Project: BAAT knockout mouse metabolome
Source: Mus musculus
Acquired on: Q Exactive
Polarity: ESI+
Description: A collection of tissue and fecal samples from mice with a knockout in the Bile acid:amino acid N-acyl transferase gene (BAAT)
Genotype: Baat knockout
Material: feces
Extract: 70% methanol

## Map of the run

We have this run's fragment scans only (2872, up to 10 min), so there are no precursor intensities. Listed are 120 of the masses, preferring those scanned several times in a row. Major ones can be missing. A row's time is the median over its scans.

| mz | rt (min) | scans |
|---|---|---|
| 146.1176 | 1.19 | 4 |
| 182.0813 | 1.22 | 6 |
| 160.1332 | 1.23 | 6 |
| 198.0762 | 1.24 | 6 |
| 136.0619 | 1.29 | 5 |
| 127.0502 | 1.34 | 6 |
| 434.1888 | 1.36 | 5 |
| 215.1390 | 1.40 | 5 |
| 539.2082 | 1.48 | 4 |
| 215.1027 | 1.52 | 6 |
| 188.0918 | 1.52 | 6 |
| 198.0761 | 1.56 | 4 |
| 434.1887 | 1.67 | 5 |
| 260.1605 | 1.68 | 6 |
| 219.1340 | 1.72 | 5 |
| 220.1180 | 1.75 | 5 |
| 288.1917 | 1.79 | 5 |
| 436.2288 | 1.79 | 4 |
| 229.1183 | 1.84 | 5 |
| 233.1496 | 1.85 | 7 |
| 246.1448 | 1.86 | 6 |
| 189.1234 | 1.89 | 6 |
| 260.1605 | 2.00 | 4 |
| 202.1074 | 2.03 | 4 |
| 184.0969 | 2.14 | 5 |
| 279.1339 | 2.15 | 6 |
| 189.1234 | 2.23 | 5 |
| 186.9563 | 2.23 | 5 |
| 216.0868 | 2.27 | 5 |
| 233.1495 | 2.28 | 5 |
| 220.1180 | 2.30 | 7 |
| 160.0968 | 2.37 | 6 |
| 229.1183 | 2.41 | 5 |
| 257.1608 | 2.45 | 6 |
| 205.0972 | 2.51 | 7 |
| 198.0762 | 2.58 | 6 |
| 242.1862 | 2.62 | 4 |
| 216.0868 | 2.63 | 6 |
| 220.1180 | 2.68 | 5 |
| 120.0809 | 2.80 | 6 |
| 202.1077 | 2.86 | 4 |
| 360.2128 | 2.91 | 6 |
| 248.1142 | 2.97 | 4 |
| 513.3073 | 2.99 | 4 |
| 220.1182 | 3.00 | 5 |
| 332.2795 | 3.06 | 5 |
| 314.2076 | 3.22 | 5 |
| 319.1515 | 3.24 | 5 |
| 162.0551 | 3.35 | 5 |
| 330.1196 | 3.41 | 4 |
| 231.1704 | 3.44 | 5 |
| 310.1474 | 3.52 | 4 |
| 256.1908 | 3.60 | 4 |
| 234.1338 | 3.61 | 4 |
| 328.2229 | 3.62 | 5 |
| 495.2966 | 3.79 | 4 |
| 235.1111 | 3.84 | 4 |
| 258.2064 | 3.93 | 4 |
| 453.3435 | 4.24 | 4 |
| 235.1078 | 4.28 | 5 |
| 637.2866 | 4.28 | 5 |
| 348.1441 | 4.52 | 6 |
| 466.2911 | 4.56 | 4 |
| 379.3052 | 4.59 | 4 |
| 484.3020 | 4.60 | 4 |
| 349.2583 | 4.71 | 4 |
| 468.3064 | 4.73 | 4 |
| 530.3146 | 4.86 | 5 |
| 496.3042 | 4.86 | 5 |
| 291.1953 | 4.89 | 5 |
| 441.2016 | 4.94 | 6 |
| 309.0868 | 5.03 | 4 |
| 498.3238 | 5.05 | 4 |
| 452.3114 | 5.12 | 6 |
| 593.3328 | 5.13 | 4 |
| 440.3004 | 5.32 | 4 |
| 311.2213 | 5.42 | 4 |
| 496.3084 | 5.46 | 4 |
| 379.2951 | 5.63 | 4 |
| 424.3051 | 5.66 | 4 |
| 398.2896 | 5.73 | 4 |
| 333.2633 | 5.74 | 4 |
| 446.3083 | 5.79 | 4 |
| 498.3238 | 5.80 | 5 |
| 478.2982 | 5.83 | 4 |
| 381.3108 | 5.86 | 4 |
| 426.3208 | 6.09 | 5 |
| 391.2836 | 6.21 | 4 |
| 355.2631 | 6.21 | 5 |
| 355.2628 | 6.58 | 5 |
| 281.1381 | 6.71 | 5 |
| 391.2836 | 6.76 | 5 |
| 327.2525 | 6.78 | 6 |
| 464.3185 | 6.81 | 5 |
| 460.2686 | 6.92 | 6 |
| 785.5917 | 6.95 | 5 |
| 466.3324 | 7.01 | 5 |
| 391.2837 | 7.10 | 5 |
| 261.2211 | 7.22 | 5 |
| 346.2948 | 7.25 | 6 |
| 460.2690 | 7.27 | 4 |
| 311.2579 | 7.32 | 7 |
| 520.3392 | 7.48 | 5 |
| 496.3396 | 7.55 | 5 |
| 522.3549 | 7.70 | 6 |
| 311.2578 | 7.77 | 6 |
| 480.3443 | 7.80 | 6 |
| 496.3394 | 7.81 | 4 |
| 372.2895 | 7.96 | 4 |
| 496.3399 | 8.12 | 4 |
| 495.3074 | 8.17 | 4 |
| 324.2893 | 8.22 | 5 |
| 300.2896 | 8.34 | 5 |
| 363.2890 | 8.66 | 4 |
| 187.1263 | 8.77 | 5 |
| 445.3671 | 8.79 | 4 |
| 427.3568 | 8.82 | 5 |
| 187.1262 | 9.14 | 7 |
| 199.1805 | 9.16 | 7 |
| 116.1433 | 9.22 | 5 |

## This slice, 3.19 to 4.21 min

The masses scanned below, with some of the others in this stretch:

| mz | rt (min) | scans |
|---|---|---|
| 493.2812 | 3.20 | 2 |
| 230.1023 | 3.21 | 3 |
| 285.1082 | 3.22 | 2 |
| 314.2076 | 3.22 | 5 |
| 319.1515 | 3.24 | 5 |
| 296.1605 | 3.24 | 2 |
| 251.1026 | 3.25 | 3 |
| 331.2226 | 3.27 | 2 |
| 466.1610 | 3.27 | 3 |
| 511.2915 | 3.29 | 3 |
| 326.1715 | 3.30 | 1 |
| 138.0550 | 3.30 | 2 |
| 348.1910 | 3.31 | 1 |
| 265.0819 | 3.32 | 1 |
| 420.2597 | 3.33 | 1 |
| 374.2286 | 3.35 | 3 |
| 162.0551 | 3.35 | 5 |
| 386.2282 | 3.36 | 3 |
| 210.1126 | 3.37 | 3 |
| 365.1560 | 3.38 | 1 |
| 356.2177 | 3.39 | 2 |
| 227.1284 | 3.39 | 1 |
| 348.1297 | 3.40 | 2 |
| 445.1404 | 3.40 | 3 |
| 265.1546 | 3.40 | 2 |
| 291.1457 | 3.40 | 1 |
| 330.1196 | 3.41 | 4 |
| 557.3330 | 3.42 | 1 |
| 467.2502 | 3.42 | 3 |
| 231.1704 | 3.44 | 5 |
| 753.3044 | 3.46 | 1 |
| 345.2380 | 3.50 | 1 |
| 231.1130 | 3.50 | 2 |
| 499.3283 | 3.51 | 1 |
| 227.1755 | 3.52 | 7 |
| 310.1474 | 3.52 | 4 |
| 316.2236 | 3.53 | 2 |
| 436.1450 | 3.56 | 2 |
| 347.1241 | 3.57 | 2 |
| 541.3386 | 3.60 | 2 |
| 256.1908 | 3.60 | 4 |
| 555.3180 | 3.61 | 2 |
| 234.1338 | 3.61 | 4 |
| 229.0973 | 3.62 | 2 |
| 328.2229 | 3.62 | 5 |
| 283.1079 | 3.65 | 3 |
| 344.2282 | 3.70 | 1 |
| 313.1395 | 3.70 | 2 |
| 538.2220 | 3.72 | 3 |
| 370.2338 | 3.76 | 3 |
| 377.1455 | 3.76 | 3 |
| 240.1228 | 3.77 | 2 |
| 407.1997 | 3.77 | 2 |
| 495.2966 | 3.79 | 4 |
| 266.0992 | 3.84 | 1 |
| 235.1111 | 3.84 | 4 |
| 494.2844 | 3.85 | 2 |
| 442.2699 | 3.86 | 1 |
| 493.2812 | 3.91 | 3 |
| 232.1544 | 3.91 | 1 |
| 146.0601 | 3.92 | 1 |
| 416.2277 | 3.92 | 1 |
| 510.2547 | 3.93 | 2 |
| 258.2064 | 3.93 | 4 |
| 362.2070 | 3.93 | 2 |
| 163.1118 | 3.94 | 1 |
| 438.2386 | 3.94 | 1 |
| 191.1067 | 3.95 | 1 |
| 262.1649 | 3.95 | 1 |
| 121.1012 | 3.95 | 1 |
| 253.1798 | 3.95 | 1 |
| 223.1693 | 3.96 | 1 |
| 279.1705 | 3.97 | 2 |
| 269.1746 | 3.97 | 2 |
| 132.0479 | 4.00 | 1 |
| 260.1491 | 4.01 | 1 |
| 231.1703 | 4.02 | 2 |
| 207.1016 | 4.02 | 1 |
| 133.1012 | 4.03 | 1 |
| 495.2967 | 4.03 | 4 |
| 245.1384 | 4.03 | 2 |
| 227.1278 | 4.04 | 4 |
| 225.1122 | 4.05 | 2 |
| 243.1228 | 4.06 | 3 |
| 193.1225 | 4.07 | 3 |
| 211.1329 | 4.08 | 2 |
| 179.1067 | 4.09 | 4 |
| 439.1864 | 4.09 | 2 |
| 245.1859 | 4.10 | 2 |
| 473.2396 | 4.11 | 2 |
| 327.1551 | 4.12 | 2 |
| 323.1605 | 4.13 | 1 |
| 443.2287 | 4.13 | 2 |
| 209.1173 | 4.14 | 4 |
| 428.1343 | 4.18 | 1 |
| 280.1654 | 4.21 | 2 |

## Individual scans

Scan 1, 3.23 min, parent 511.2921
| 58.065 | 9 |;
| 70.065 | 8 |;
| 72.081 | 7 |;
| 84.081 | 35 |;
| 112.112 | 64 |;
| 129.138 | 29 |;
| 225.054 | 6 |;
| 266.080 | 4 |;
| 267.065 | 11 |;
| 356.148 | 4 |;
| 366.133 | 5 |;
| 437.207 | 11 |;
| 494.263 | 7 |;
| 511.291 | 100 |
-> Ion formula probably C28H39N4O5+. This ion alone may not settle the call. Confidence 0.73.
Peak formulas, by exact mass:
m/z 511.291 C28H39N4O5+ (precursor)
m/z 494.263 C28H36N3O5+ (NH3 lost)
m/z 437.207 C25H29N2O5+ (C3H10N2 lost)
m/z 366.133 C21H20NO5+
m/z 356.148 C20H22NO5+
m/z 267.065 C16H11O4+
m/z 225.054 C14H9O3+
m/z 129.138 C7H17N2+
m/z 112.112 C7H14N+
m/z 84.081 C5H10N+
m/z 72.081 C4H10N+
m/z 70.065 C4H8N+
m/z 58.065 C3H8N+

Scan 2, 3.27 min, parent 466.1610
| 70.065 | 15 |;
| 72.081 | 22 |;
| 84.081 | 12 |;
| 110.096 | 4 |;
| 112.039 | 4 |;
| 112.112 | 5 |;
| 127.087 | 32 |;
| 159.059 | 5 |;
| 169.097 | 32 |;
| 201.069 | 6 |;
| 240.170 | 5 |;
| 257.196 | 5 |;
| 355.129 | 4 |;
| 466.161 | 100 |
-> Formula candidates: C24H24N3O7+, score 0.80; C25H28N3O2S2+, score 0.15. Top candidate: [M+H]+ of C24H23N3O7. Under C24H24N3O7+: fragments: 355.129 C19H19N2O5+, 201.069 C16H9+, 169.097 C8H13N2O2+, 127.087 C6H11N2O+, 112.112 C7H14N+, 112.039 C5H6NO2+, 110.096 C7H12N+, 84.081 C5H10N+, 72.081 C4H10N+, 70.065 C4H8N+. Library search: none.

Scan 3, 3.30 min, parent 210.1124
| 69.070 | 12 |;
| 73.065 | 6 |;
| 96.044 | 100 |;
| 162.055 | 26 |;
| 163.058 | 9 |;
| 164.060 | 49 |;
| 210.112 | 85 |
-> Ion formula probably C11H16NO3+. Confidence 0.76.
Possible structures for C11H15NO3 [M+H]+ (probability):
2-(3-hydroxypyridin-1-ium-1-yl)-4-methylpentanoate, CC(C)CC(C(=O)[O-])[n+]1cccc(O)c1, p=14%
something else, p=86%
Peak formulas, by exact mass:
m/z 210.112 C11H16NO3+ (precursor)
m/z 162.055 C9H8NO2+
m/z 96.044 C5H6NO+
m/z 73.065 C4H9O+
m/z 69.070 C5H9+

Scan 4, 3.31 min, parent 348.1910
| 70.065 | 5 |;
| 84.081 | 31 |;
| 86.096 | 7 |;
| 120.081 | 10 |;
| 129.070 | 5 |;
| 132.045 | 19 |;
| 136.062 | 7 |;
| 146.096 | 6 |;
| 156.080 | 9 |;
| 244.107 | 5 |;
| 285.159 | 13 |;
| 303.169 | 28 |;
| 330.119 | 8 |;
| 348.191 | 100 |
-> Ion formula probably C18H26N3O4+. This ion alone may not settle the call. Confidence 0.63.
Peak formulas, by exact mass:
m/z 348.191 C18H26N3O4+ (precursor)
m/z 303.169 C17H23N2O3+ (CH3NO lost)
m/z 285.159 C17H21N2O2+ (CH5NO2 lost)
m/z 244.107 C13H14N3O2+
m/z 156.080 C11H10N+
m/z 146.096 C10H12N+
m/z 132.045 C8H6NO+
m/z 129.070 C10H9+
m/z 120.081 C8H10N+
m/z 86.096 C5H12N+
m/z 84.081 C5H10N+
m/z 70.065 C4H8N+

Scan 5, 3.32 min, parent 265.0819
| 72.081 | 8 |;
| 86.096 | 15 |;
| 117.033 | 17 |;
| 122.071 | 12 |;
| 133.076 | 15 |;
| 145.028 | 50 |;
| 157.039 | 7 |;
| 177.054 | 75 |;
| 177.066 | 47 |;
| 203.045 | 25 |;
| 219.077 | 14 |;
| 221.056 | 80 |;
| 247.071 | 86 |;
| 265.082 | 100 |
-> [M+H]+ of C12H12N2O5, probably temodox, Cc1c(C(=O)OCCO)[n+]([O-])c2ccccc2[n+]1[O-]. Confidence 0.73.
Possible structures for C12H12N2O5 [M+H]+ (probability):
temodox, Cc1c(C(=O)OCCO)[n+]([O-])c2ccccc2[n+]1[O-], p=73%
something else, p=27%
Peak formulas, by exact mass:
m/z 265.082 C12H13N2O5+ (precursor)
m/z 247.071 C12H11N2O4+ (H2O lost)
m/z 221.056 C10H9N2O4+ (C2H4O lost)
m/z 203.045 C10H7N2O3+ (C2H6O2 lost)
m/z 177.066 C9H9N2O2+ (C3H4O3 lost)
m/z 177.054 C10H9O3+ (C2H4N2O2 lost)
m/z 157.039 C9H5N2O+
m/z 145.028 C9H5O2+
m/z 133.076 C8H9N2+
m/z 117.033 C8H5O+

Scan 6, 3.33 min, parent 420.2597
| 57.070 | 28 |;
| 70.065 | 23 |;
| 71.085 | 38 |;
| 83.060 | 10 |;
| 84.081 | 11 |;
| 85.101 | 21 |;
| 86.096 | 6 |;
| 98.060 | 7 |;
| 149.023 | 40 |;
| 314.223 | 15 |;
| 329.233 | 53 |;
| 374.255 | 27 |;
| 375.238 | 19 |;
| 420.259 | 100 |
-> Ion formula probably C21H34N5O4+. Confidence 0.50.
Peak formulas, by exact mass:
m/z 420.259 C21H34N5O4+ (precursor)
m/z 375.238 C20H31N4O3+ (CH3NO lost)
m/z 374.255 C20H32N5O2+ (CH2O2 lost)
m/z 329.233 C19H29N4O+ (C2H5NO3 lost)
m/z 314.223 C19H28N3O+
m/z 149.023 C8H5O3+
m/z 98.060 C5H8NO+
m/z 86.096 C5H12N+
m/z 85.101 C6H13+
m/z 84.081 C5H10N+
m/z 83.060 C4H7N2+
m/z 71.085 C5H11+
m/z 70.065 C4H8N+
m/z 57.070 C4H9+

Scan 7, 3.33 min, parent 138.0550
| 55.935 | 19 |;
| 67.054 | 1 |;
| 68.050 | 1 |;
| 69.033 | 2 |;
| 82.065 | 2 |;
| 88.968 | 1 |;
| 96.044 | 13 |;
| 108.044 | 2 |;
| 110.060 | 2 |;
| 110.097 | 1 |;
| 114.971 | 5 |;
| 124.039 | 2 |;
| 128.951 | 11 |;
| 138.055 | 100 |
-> The ion is C7H8NO2+.

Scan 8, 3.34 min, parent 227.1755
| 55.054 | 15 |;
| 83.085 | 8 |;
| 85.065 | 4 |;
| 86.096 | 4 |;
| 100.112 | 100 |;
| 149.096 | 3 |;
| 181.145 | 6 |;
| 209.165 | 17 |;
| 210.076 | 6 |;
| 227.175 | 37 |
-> Ion formula probably C12H23N2O2+. Confidence 0.86.
Peak formulas, by exact mass:
m/z 227.175 C12H23N2O2+ (precursor)
m/z 209.165 C12H21N2O+ (H2O lost)
m/z 100.112 C6H14N+
m/z 85.065 C5H9O+
m/z 83.085 C6H11+
m/z 55.054 C4H7+

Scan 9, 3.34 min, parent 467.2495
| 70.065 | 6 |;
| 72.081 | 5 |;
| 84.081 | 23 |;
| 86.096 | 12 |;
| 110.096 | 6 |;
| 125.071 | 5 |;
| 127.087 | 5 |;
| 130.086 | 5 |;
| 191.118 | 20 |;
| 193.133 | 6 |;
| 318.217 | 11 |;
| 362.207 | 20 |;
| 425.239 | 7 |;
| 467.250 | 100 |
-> Ion formula probably C22H35N4O7+. Confidence 0.66.
Possible structures for C22H34N4O7 [M+H]+ (probability):
CC(=O)NC(CCCCN=c1ccn(CCCCC(NC(C)=O)C(=O)O)c(C)c1O)C(=O)O, p=11%
something else, p=89%
Peak formulas, by exact mass:
m/z 467.250 C22H35N4O7+ (precursor)
m/z 425.239 C20H33N4O6+ (C2H2O lost)
m/z 362.207 C19H28N3O4+
m/z 318.217 C18H28N3O2+
m/z 193.133 C11H17N2O+
m/z 191.118 C11H15N2O+
m/z 130.086 C6H12NO2+
m/z 127.087 C6H11N2O+
m/z 125.071 C6H9N2O+
m/z 110.096 C7H12N+
m/z 86.096 C5H12N+
m/z 84.081 C5H10N+
m/z 72.081 C4H10N+
m/z 70.065 C4H8N+

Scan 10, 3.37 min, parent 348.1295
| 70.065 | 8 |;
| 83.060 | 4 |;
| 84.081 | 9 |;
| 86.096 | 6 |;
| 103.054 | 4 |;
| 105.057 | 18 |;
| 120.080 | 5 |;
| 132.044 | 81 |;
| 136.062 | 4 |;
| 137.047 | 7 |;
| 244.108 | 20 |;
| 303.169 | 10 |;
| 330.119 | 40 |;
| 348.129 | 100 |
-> Ion formula probably C15H18N5O5+. This ion alone may not settle the call. Confidence 0.89.
Peak formulas, by exact mass:
m/z 348.129 C15H18N5O5+ (precursor)
m/z 330.119 C15H16N5O4+ (H2O lost)
m/z 244.108 C13H14N3O2+
m/z 136.062 C5H6N5+
m/z 132.044 C8H6NO+
m/z 120.080 C8H10N+
m/z 105.057 C7H7N+•
m/z 103.054 C8H7+
m/z 86.096 C5H12N+
m/z 84.081 C5H10N+
m/z 83.060 C4H7N2+
m/z 70.065 C4H8N+

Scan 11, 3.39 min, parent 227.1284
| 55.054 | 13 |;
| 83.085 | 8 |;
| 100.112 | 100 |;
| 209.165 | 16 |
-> The ion is C12H19O4+. A better scan would help confirm this. Some main peaks are unassigned, so the spectrum may be mixed.

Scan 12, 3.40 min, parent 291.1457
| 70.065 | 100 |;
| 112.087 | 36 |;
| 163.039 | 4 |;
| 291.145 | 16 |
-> Small ions: 112.087 C5H10N3+, 70.065 C4H8N+. Formula candidates: C14H19N4O3+, score 0.31. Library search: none.

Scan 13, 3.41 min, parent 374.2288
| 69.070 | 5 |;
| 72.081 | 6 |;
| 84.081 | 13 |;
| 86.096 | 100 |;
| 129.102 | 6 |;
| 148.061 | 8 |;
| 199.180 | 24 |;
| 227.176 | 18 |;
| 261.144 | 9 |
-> Tentatively Ile-Ile-Glu, CCC(C)C(N)C(=O)NC(C(=O)NC(CCC(=O)O)C(=O)O)C(C)CC or a related isomer (C17H31N3O6, [M+H]+). Confidence 0.51.
Possible structures for C17H31N3O6 [M+H]+ (probability):
Ile-Ile-Glu, CCC(C)C(N)C(=O)NC(C(=O)NC(CCC(=O)O)C(=O)O)C(C)CC, p=17%
Leu-Leu-Glu, CC(C)CC(N)C(=O)NC(CC(C)C)C(=O)NC(CCC(=O)O)C(=O)O, p=10%
Ile-Leu-Glu, CCC(C)C(N)C(=O)NC(CC(C)C)C(=O)NC(CCC(=O)O)C(=O)O, p=7%
Leu-Ile-Glu, CCC(C)C(NC(=O)C(N)CC(C)C)C(=O)NC(CCC(=O)O)C(=O)O, p=5%
something else, p=61%
Peak formulas, by exact mass:
m/z 261.144 C11H21N2O5+
m/z 227.176 C12H23N2O2+
m/z 199.180 C11H23N2O+
m/z 148.061 C5H10NO4+
m/z 129.102 C6H13N2O+
m/z 86.096 C5H12N+
m/z 84.081 C5H10N+
m/z 72.081 C4H10N+
m/z 69.070 C5H9+

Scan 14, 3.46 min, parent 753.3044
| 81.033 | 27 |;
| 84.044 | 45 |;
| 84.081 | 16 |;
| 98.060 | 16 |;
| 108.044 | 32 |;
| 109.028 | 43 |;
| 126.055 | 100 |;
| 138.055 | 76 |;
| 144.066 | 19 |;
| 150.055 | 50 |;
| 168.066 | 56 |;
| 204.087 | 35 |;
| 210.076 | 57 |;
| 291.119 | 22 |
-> Ion formula probably C30H49N4O18+. Confidence 0.59.
Peak formulas, by exact mass:
m/z 291.119 C11H19N2O7+
m/z 210.076 C10H12NO4+
m/z 204.087 C8H14NO5+
m/z 168.066 C8H10NO3+
m/z 150.055 C8H8NO2+
m/z 144.066 C6H10NO3+
m/z 138.055 C7H8NO2+
m/z 126.055 C6H8NO2+
m/z 109.028 C6H5O2+
m/z 108.044 C6H6NO+
m/z 98.060 C5H8NO+
m/z 84.081 C5H10N+
m/z 84.044 C4H6NO+
m/z 81.033 C5H5O+

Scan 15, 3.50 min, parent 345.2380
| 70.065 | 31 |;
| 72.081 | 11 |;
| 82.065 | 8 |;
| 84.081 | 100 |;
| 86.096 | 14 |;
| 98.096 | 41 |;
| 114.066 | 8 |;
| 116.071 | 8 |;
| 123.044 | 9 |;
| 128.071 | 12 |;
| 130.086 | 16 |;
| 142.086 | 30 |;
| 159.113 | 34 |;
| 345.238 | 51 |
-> Formula candidates: C17H33N2O5+, score 0.57. Top candidate: [M+H]+ of C17H32N2O5. Under C17H33N2O5+: assigned product ions: 159.113 C7H15N2O2+, 142.086 C7H12NO2+, 130.086 C6H12NO2+, 128.071 C6H10NO2+, 123.044 C7H7O2+, 116.071 C5H10NO2+, 98.096 C6H12N+, 86.096 C5H12N+, 84.081 C5H10N+, 82.065 C5H8N+, 72.081 C4H10N+, 70.065 C4H8N+. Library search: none.

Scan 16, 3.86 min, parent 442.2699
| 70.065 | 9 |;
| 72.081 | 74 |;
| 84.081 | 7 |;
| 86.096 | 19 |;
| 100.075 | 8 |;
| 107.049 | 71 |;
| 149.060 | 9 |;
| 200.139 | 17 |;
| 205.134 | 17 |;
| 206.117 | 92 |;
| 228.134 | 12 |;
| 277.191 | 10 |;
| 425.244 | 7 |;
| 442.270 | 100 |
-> Ion C25H36N3O4+, likely [M+H]+ of C25H35N3O4; structure open. Confidence 0.96.
Possible structures for C25H35N3O4 [M+H]+ (probability):
NCCCCN(CCCNC(=O)CCc1ccc(O)cc1)C(=O)CCc1ccc(O)cc1 (in silico), p=17%
O=C(CCc1ccc(O)cc1)NCCCCNCCCNC(=O)CCc1ccc(O)cc1 (in silico), p=3%
something else, p=80%
Peak formulas, by exact mass:
m/z 442.270 C25H36N3O4+ (precursor)
m/z 425.244 C25H33N2O4+ (NH3 lost)
m/z 277.191 C16H25N2O2+
m/z 228.134 C10H18N3O3+
m/z 206.117 C12H16NO2+
m/z 205.134 C12H17N2O+
m/z 200.139 C9H18N3O2+
m/z 149.060 C9H9O2+
m/z 107.049 C7H7O+
m/z 100.075 C5H10NO+
m/z 86.096 C5H12N+
m/z 84.081 C5H10N+
m/z 72.081 C4H10N+
m/z 70.065 C4H8N+

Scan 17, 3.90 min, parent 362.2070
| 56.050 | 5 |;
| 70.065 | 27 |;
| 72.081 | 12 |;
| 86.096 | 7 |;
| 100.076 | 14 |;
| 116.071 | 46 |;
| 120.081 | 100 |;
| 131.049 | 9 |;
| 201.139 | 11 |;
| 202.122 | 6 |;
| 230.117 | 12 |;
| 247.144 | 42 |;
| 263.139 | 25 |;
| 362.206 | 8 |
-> Ion C19H28N3O4+, likely [M+H]+ of C19H27N3O4; structure open. Confidence 1.00. Likely class: Carboxylic acids and derivatives.
Possible structures for C19H27N3O4 [M+H]+ (probability):
NCCCCC(=O)NC(Cc1ccccc1)C(=O)N1CCCC1C(=O)O (in silico), p=17%
Val-Phe-Pro, CC(C)C(N)C(=O)NC(Cc1ccccc1)C(=O)N1CCCC1C(=O)O, p=4%
something else, p=79%
Peak formulas, by exact mass:
m/z 362.206 C19H28N3O4+ (precursor)
m/z 263.139 C14H19N2O3+ (C5H9NO lost)
m/z 247.144 C14H19N2O2+
m/z 230.117 C14H16NO2+
m/z 202.122 C13H16NO+
m/z 201.139 C13H17N2+
m/z 131.049 C9H7O+
m/z 120.081 C8H10N+
m/z 116.071 C5H10NO2+
m/z 100.076 C5H10NO+
m/z 86.096 C5H12N+
m/z 72.081 C4H10N+
m/z 70.065 C4H8N+
m/z 56.050 C3H6N+

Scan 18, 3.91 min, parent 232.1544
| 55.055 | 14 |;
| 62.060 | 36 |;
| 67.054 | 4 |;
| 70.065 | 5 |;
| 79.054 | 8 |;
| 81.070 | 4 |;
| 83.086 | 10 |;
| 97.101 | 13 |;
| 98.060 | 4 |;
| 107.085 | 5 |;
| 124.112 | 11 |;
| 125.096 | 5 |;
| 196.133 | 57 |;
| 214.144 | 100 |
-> The ion is C11H22NO4+. Confidence 1.00.
Peak formulas, by exact mass:
m/z 214.144 C11H20NO3+ (H2O lost)
m/z 196.133 C11H18NO2+ (2 H2O lost)
m/z 125.096 C8H13O+
m/z 124.112 C8H14N+
m/z 107.085 C8H11+
m/z 97.101 C7H13+
m/z 83.086 C6H11+
m/z 81.070 C6H9+
m/z 79.054 C6H7+
m/z 70.065 C4H8N+
m/z 67.054 C5H7+
m/z 62.060 C2H8NO+
m/z 55.055 C4H7+

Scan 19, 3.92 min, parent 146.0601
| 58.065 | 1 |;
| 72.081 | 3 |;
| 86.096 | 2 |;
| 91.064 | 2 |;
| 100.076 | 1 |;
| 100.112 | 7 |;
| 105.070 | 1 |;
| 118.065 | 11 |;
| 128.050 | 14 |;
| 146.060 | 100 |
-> The ion is C9H8NO+. Confidence 1.00.
Peak formulas, by exact mass:
m/z 146.060 C9H8NO+ (precursor)
m/z 128.050 C9H6N+ (H2O lost)
m/z 118.065 C8H8N+ (CO lost)

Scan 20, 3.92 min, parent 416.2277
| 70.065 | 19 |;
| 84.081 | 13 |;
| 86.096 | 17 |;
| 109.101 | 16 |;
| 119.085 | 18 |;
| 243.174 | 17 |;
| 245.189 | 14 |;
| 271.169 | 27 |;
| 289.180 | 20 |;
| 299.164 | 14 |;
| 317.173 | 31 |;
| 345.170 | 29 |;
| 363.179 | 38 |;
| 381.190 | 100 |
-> Ion C20H34NO8+, likely [M+NH4]+ of C20H30O8; structure open. Confidence 0.91.
Possible structures for C20H30O8 [M+NH4]+ (probability):
O=C(O)C1(C(=O)O)CCCCCCC1C1CCCCCCC1(C(=O)O)C(=O)O, p=8%
2-cyclooctylcyclooctane-1,1,2,8-tetracarboxylic acid, O=C(O)C1CCCCCC(C(=O)O)(C2CCCCCCC2)C1(C(=O)O)C(=O)O, p=7%
6-cyclooctylcyclooctane-1,2,4,5-tetracarboxylic acid, O=C(O)C1CCC(C2CCCCCCC2)C(C(=O)O)C(C(=O)O)CC1C(=O)O, p=6%
O=C(O)C1(C(=O)O)CCCCCC(C2CCCCCCC2(C(=O)O)C(=O)O)C1, p=4%
something else, p=75%
Peak formulas, by exact mass:
m/z 381.190 C20H29O7+ (H2O + NH3 lost)
m/z 363.179 C20H27O6+ (2 H2O + NH3 lost)
m/z 345.170 C20H25O5+
m/z 299.164 C19H23O3+
m/z 289.180 C18H25O3+
m/z 271.169 C18H23O2+
m/z 245.189 C17H25O+
m/z 243.174 C17H23O+
m/z 119.085 C9H11+
m/z 109.101 C8H13+

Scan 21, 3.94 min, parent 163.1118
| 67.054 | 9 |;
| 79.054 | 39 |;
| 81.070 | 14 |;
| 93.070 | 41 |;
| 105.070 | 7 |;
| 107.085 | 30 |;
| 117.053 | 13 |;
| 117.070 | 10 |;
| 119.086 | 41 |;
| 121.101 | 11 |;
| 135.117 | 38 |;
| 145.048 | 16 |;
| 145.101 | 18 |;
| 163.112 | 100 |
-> The ion is C11H15O+. Confidence 1.00.
Peak formulas, by exact mass:
m/z 163.112 C11H15O+ (precursor)
m/z 145.101 C11H13+ (H2O lost)
m/z 135.117 C10H15+ (CO lost)
m/z 119.086 C9H11+ (C2H4O lost)
m/z 117.070 C9H9+ (C2H6O lost)
m/z 107.085 C8H11+ (C3H4O lost)
m/z 105.070 C8H9+ (C3H6O lost)
m/z 93.070 C7H9+ (C4H6O lost)
m/z 81.070 C6H9+ (C5H6O lost)
m/z 79.054 C6H7+ (C5H8O lost)
m/z 67.054 C5H7+ (C6H8O lost)

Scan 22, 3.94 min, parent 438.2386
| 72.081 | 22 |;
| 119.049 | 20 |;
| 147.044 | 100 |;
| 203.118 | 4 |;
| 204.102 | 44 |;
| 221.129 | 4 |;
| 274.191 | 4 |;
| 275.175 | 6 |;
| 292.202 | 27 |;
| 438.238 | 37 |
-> [M+H]+ of C25H31N3O4. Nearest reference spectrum Dicoumaroyl Spermidine, c1cc(C=CC(=O)NCCCNCCCCNC(=O)C=Cc2ccc(O)cc2)ccc1O; the fit is partial, so an isomer is as likely.
Peak formulas, by exact mass:
m/z 438.238 C25H32N3O4+ (precursor)
m/z 292.202 C16H26N3O2+
m/z 275.175 C16H23N2O2+
m/z 274.191 C16H24N3O+
m/z 221.129 C12H17N2O2+
m/z 204.102 C12H14NO2+
m/z 203.118 C12H15N2O+
m/z 147.044 C9H7O2+
m/z 119.049 C8H7O+
m/z 72.081 C4H10N+

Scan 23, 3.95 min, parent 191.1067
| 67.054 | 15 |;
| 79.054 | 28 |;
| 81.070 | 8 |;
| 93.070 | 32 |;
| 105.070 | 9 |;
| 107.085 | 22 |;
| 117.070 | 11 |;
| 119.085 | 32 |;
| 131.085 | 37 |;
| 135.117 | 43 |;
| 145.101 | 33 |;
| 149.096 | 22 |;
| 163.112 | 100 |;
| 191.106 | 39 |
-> The ion is C12H15O2+. Confidence 1.00.
Peak formulas, by exact mass:
m/z 191.106 C12H15O2+ (precursor)
m/z 163.112 C11H15O+ (CO lost)
m/z 149.096 C10H13O+ (C2H2O lost)
m/z 145.101 C11H13+ (CH2O2 lost)
m/z 135.117 C10H15+ (C2O2 lost)
m/z 131.085 C10H11+ (C2H4O2 lost)
m/z 119.085 C9H11+ (C3H4O2 lost)
m/z 117.070 C9H9+ (C3H6O2 lost)
m/z 107.085 C8H11+ (C4H4O2 lost)
m/z 105.070 C8H9+ (C4H6O2 lost)
m/z 93.070 C7H9+ (C5H6O2 lost)
m/z 81.070 C6H9+
m/z 79.054 C6H7+
m/z 67.054 C5H7+

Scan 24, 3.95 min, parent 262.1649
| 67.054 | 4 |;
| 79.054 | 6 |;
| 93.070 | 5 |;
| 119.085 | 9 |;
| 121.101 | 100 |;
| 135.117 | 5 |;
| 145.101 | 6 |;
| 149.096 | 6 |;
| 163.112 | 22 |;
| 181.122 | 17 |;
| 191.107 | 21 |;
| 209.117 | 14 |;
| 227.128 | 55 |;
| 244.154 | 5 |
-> The ion is C12H24NO5+. Confidence 1.00.
Peak formulas, by exact mass:
m/z 244.154 C12H22NO4+ (H2O lost)
m/z 227.128 C12H19O4+ (H2O + NH3 lost)
m/z 209.117 C12H17O3+ (2 H2O + NH3 lost)
m/z 191.107 C12H15O2+
m/z 181.122 C11H17O2+
m/z 163.112 C11H15O+
m/z 149.096 C10H13O+
m/z 145.101 C11H13+
m/z 135.117 C10H15+
m/z 119.085 C9H11+
m/z 93.070 C7H9+
m/z 79.054 C6H7+
m/z 67.054 C5H7+

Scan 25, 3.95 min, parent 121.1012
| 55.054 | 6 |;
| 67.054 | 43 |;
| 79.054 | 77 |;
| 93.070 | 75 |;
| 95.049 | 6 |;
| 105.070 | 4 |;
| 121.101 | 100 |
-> The ion is C9H13+. Confidence 1.00.
Peak formulas, by exact mass:
m/z 105.070 C8H9+ (CH4 lost)
m/z 93.070 C7H9+ (C2H4 lost)
m/z 79.054 C6H7+ (C3H6 lost)
m/z 67.054 C5H7+ (C4H6 lost)
m/z 55.054 C4H7+ (C5H6 lost)

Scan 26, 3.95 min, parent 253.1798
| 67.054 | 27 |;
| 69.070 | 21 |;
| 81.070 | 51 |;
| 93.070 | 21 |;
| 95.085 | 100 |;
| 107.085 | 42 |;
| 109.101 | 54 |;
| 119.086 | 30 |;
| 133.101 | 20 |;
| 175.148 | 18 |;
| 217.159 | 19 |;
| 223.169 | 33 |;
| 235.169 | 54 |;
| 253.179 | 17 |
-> Ion C15H25O3+, likely [M+H]+ of C15H24O3; structure open. Confidence 0.87.
Peak formulas, by exact mass:
m/z 253.179 C15H25O3+ (precursor)
m/z 235.169 C15H23O2+ (H2O lost)
m/z 223.169 C14H23O2+ (CH2O lost)
m/z 217.159 C15H21O+ (2 H2O lost)
m/z 175.148 C13H19+ (C2H6O3 lost)
m/z 133.101 C10H13+
m/z 119.086 C9H11+
m/z 109.101 C8H13+
m/z 107.085 C8H11+
m/z 95.085 C7H11+
m/z 93.070 C7H9+
m/z 81.070 C6H9+
m/z 69.070 C5H9+
m/z 67.054 C5H7+

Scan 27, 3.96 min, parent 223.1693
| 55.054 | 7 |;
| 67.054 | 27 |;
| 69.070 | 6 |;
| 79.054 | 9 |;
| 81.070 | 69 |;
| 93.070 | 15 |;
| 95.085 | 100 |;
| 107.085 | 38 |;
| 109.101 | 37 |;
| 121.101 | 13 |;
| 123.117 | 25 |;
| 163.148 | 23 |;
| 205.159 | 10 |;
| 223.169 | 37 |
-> The ion is C14H23O2+. Confidence 1.00.
Peak formulas, by exact mass:
m/z 223.169 C14H23O2+ (precursor)
m/z 205.159 C14H21O+ (H2O lost)
m/z 163.148 C12H19+ (C2H4O2 lost)
m/z 123.117 C9H15+
m/z 109.101 C8H13+
m/z 107.085 C8H11+
m/z 95.085 C7H11+
m/z 93.070 C7H9+
m/z 81.070 C6H9+
m/z 79.054 C6H7+
m/z 69.070 C5H9+
m/z 67.054 C5H7+
m/z 55.054 C4H7+

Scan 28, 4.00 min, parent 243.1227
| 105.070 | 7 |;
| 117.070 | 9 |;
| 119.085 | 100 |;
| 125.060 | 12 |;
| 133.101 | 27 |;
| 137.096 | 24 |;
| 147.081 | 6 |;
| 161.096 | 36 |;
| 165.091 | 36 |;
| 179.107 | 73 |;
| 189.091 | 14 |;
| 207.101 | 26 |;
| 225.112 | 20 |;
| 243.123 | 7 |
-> The ion is C12H19O5+. Confidence 1.00.
Peak formulas, by exact mass:
m/z 243.123 C12H19O5+ (precursor)
m/z 225.112 C12H17O4+ (H2O lost)
m/z 207.101 C12H15O3+ (2 H2O lost)
m/z 189.091 C12H13O2+ (3 H2O lost)
m/z 179.107 C11H15O2+ (CH2O2 + H2O lost)
m/z 165.091 C10H13O2+ (C2H6O3 lost)
m/z 161.096 C11H13O+
m/z 147.081 C10H11O+
m/z 137.096 C9H13O+
m/z 133.101 C10H13+
m/z 125.060 C7H9O2+
m/z 119.085 C9H11+
m/z 117.070 C9H9+
m/z 105.070 C8H9+

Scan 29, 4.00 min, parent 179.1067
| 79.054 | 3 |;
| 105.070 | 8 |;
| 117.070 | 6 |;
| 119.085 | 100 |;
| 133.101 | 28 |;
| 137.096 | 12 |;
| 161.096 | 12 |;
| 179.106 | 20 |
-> The ion is C11H15O2+. Confidence 1.00.
Peak formulas, by exact mass:
m/z 179.106 C11H15O2+ (precursor)
m/z 161.096 C11H13O+ (H2O lost)
m/z 137.096 C9H13O+ (C2H2O lost)
m/z 133.101 C10H13+ (CH2O2 lost)
m/z 119.085 C9H11+ (C2H4O2 lost)
m/z 117.070 C9H9+ (C2H6O2 lost)
m/z 105.070 C8H9+ (C3H6O2 lost)

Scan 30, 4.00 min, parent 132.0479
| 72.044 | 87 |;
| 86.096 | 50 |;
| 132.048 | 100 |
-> The ion is C5H10NOS+. May be an in-source fragment. Confidence 0.92.
Peak formulas, by exact mass:
m/z 132.048 C5H10NOS+ (precursor)
m/z 72.044 C3H6NO+ (C2H4S lost)

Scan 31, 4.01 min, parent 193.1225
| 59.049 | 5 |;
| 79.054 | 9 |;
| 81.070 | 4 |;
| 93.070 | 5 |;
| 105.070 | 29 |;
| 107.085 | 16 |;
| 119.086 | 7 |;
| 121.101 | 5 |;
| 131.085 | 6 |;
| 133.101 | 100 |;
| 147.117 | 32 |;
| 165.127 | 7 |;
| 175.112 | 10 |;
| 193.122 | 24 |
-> The ion is C12H17O2+. Confidence 1.00.
Peak formulas, by exact mass:
m/z 193.122 C12H17O2+ (precursor)
m/z 175.112 C12H15O+ (H2O lost)
m/z 165.127 C11H17O+ (CO lost)
m/z 147.117 C11H15+ (CH2O2 lost)
m/z 133.101 C10H13+ (C2H4O2 lost)
m/z 131.085 C10H11+ (C2H6O2 lost)
m/z 119.086 C9H11+ (C3H6O2 lost)
m/z 107.085 C8H11+ (C4H6O2 lost)
m/z 105.070 C8H9+ (C4H8O2 lost)
m/z 93.070 C7H9+
m/z 79.054 C6H7+
m/z 59.049 C3H7O+

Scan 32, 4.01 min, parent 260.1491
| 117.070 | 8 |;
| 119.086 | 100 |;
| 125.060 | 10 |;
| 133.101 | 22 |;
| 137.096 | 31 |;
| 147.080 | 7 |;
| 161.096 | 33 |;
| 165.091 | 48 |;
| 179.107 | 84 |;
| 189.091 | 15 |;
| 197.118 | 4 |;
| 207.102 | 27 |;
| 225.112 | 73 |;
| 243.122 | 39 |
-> The ion is C12H22NO5+. Confidence 1.00.
Peak formulas, by exact mass:
m/z 243.122 C12H19O5+ (NH3 lost)
m/z 225.112 C12H17O4+ (H2O + NH3 lost)
m/z 207.102 C12H15O3+ (2 H2O + NH3 lost)
m/z 197.118 C11H17O3+ (CH5NO2 lost)
m/z 189.091 C12H13O2+
m/z 179.107 C11H15O2+
m/z 165.091 C10H13O2+
m/z 161.096 C11H13O+
m/z 147.080 C10H11O+
m/z 137.096 C9H13O+
m/z 133.101 C10H13+
m/z 125.060 C7H9O2+
m/z 119.086 C9H11+
m/z 117.070 C9H9+

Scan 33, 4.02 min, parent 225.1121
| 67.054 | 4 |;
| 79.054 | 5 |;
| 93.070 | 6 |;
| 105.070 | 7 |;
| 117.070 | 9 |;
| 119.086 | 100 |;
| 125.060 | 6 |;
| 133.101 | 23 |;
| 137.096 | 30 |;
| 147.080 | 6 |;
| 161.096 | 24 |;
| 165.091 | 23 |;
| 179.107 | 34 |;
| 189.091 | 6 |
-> The ion is C12H17O4+. Confidence 1.00.
Peak formulas, by exact mass:
m/z 189.091 C12H13O2+ (2 H2O lost)
m/z 179.107 C11H15O2+ (CH2O2 lost)
m/z 165.091 C10H13O2+ (C2H4O2 lost)
m/z 161.096 C11H13O+ (CH2O2 + H2O lost)
m/z 147.080 C10H11O+ (C2H6O3 lost)
m/z 137.096 C9H13O+ (C3H4O3 lost)
m/z 133.101 C10H13+ (C2H4O4 lost)
m/z 125.060 C7H9O2+
m/z 119.086 C9H11+
m/z 117.070 C9H9+
m/z 105.070 C8H9+
m/z 93.070 C7H9+
m/z 79.054 C6H7+
m/z 67.054 C5H7+

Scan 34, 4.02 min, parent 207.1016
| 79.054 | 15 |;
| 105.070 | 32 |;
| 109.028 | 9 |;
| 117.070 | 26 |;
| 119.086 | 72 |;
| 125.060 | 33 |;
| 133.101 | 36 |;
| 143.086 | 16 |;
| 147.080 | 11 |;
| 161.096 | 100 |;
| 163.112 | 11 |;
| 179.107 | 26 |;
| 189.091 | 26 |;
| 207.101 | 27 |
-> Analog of 2-Methyl-3-methoxy-4-phenylbutyric acid (COC(Cc1ccccc1)C(C)C(=O)O); mass difference -2.0157, -H2. 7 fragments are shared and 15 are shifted. Formula C12H14O3, [M+H]+. Treat the relationship as a lead only.
Peak formulas, by exact mass:
m/z 207.101 C12H15O3+ (precursor)
m/z 189.091 C12H13O2+ (H2O lost)
m/z 179.107 C11H15O2+ (CO lost)
m/z 163.112 C11H15O+ (CO2 lost)
m/z 161.096 C11H13O+ (CH2O2 lost)
m/z 147.080 C10H11O+ (C2H4O2 lost)
m/z 143.086 C11H11+ (CH2O2 + H2O lost)
m/z 133.101 C10H13+ (C2H2O3 lost)
m/z 119.086 C9H11+ (C3H4O3 lost)
m/z 117.070 C9H9+ (C3H6O3 lost)
m/z 105.070 C8H9+
m/z 79.054 C6H7+

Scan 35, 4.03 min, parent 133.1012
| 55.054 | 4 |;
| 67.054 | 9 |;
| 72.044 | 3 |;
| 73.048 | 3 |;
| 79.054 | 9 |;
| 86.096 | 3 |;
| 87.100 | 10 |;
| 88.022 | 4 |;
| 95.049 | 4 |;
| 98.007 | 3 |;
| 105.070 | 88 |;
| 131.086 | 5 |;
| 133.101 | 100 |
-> The ion is C10H13+. May be an in-source fragment. Confidence 1.00.
Peak formulas, by exact mass:
m/z 133.101 C10H13+ (precursor)
m/z 105.070 C8H9+ (C2H4 lost)
m/z 79.054 C6H7+ (C4H6 lost)
m/z 67.054 C5H7+ (C5H6 lost)
m/z 55.054 C4H7+ (C6H6 lost)

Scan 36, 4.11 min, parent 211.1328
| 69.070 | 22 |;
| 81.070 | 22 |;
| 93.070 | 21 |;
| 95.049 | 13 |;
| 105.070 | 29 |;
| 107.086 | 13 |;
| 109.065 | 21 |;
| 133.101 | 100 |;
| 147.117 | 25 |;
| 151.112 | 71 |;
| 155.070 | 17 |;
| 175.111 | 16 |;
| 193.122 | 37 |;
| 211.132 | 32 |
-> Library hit: Jasmonic acid; C12H18O3; [M+H]+; CCC=CCC1C(=O)CCC1CC(=O)O.
Peak formulas, by exact mass:
m/z 211.132 C12H19O3+ (precursor)
m/z 193.122 C12H17O2+ (H2O lost)
m/z 175.111 C12H15O+ (2 H2O lost)
m/z 155.070 C8H11O3+ (C4H8 lost)
m/z 151.112 C10H15O+ (C2H4O2 lost)
m/z 147.117 C11H15+ (CH2O2 + H2O lost)
m/z 133.101 C10H13+ (C2H6O3 lost)
m/z 109.065 C7H9O+
m/z 107.086 C8H11+
m/z 105.070 C8H9+
m/z 95.049 C6H7O+
m/z 93.070 C7H9+
m/z 81.070 C6H9+
m/z 69.070 C5H9+

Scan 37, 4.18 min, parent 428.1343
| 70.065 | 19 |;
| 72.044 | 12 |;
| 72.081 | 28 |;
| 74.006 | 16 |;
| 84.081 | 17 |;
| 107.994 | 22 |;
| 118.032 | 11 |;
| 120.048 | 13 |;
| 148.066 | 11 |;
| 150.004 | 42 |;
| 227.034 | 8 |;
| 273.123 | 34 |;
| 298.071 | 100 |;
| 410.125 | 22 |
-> Small ions: 84.081 C5H10N+, 72.081 C4H10N+, 72.044 C3H6NO+, 70.065 C4H8N+. No confident formula. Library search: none.

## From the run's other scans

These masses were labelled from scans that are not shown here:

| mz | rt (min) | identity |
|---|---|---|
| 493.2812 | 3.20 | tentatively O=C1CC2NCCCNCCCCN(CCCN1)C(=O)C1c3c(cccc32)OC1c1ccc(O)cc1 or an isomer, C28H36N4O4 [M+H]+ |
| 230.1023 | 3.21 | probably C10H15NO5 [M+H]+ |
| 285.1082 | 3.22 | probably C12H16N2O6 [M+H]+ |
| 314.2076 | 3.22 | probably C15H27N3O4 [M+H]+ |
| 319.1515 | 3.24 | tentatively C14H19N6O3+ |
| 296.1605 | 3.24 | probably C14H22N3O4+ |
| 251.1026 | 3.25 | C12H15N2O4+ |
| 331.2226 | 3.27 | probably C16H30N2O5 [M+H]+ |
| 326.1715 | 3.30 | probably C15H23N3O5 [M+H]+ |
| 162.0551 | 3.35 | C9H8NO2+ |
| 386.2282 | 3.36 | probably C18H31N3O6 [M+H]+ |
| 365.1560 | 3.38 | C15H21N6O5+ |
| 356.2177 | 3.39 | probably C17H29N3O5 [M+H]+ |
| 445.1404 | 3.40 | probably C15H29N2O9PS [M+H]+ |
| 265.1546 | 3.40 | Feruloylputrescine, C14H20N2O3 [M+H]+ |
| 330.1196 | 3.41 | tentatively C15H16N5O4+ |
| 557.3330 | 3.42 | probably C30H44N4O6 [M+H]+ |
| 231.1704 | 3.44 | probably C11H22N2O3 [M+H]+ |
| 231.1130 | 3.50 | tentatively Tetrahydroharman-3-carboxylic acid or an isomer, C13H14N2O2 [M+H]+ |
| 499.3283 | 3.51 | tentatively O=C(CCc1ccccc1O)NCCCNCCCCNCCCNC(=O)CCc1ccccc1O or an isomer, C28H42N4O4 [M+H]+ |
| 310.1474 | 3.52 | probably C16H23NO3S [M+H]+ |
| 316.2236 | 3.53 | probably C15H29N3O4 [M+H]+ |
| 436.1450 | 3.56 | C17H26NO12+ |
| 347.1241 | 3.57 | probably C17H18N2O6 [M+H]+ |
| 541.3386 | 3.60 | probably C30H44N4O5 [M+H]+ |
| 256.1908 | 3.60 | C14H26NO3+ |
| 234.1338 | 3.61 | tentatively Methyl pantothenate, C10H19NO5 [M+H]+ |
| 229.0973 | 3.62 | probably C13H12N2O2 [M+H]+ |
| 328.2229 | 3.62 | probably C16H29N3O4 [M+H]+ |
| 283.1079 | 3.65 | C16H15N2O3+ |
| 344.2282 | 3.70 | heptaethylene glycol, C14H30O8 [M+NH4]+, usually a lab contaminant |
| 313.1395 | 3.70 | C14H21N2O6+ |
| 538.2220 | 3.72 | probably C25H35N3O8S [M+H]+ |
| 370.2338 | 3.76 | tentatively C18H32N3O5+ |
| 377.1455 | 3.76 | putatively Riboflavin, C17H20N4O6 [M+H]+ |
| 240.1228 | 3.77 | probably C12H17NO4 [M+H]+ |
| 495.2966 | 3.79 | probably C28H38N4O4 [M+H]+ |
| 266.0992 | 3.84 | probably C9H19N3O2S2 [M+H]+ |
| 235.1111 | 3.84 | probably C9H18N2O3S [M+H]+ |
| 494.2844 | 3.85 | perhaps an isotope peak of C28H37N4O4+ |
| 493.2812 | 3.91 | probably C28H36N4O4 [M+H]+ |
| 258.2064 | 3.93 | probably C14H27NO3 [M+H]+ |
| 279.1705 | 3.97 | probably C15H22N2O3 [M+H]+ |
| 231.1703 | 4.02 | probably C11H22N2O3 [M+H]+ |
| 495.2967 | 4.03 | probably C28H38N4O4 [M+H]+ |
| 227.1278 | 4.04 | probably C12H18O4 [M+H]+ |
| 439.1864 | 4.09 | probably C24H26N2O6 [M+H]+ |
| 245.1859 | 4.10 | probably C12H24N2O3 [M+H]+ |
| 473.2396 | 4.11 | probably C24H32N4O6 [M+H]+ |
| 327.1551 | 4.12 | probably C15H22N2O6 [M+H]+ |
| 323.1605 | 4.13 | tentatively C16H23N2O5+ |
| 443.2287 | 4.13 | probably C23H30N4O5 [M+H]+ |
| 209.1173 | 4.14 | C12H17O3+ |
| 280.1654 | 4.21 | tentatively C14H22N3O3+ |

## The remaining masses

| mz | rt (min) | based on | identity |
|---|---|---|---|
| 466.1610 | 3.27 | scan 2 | unassigned |
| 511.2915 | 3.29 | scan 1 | tentatively C28H39N4O5+ |
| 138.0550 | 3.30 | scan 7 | probably C7H8NO2+ |
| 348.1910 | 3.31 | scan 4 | tentatively C18H26N3O4+ |
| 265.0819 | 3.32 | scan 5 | likely temodox, C12H12N2O5 [M+H]+ |
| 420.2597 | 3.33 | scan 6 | tentatively C21H34N5O4+ |
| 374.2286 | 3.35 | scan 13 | tentatively Ile-Ile-Glu or an isomer, C17H31N3O6 [M+H]+ |
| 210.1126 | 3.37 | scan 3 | tentatively C11H16NO3+ |
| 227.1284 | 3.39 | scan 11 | probably C12H19O4+ (the spectrum may be mixed) |
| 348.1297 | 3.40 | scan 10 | tentatively C15H18N5O5+ |
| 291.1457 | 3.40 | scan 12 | unassigned |
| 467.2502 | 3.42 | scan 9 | tentatively C22H35N4O7+ |
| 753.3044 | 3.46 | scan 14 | tentatively C30H49N4O18+ |
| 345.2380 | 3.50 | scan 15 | unassigned |
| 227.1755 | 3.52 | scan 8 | tentatively C12H23N2O2+ |
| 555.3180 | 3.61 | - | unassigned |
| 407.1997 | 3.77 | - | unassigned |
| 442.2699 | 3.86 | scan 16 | probably C25H35N3O4 [M+H]+ |
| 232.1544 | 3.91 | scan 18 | C11H22NO4+ |
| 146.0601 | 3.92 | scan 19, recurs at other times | C9H8NO+ (perhaps background, or a peak's tail) |
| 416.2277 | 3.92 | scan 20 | probably C20H30O8 [M+NH4]+ |
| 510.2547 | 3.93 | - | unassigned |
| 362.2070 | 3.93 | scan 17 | probably C19H27N3O4 [M+H]+ |
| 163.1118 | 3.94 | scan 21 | C11H15O+ |
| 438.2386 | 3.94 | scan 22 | tentatively Dicoumaroyl Spermidine or an isomer, C25H31N3O4 [M+H]+ |
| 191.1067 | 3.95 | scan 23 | C12H15O2+ |
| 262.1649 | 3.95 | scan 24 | C12H24NO5+ |
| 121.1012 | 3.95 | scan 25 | C9H13+ |
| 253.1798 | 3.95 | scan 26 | probably C15H24O3 [M+H]+ |
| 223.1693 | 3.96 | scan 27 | C14H23O2+ |
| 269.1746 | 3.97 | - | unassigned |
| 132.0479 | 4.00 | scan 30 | probably C5H10NOS+ |
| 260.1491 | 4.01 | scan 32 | C12H22NO5+ |
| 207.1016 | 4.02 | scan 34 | probably C12H14O3 [M+H]+ |
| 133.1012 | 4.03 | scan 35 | C10H13+ |
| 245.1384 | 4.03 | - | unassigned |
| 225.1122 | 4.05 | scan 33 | C12H17O4+ |
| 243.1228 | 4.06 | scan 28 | C12H19O5+ |
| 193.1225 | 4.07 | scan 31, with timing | probably [M+H-H2O]+ of the molecule that gives 211.1329 (putatively Jasmonic acid) |
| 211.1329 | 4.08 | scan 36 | putatively Jasmonic acid, C12H18O3 [M+H]+ |
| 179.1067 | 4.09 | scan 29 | C11H15O2+ |
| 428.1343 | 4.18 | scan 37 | unassigned |

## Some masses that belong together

- At 4.08 min, 2 masses probably come from one molecule, putatively Jasmonic acid (C12H18O3): 211.1329 [M+H]+ and 193.1225 [M+H-H2O]+.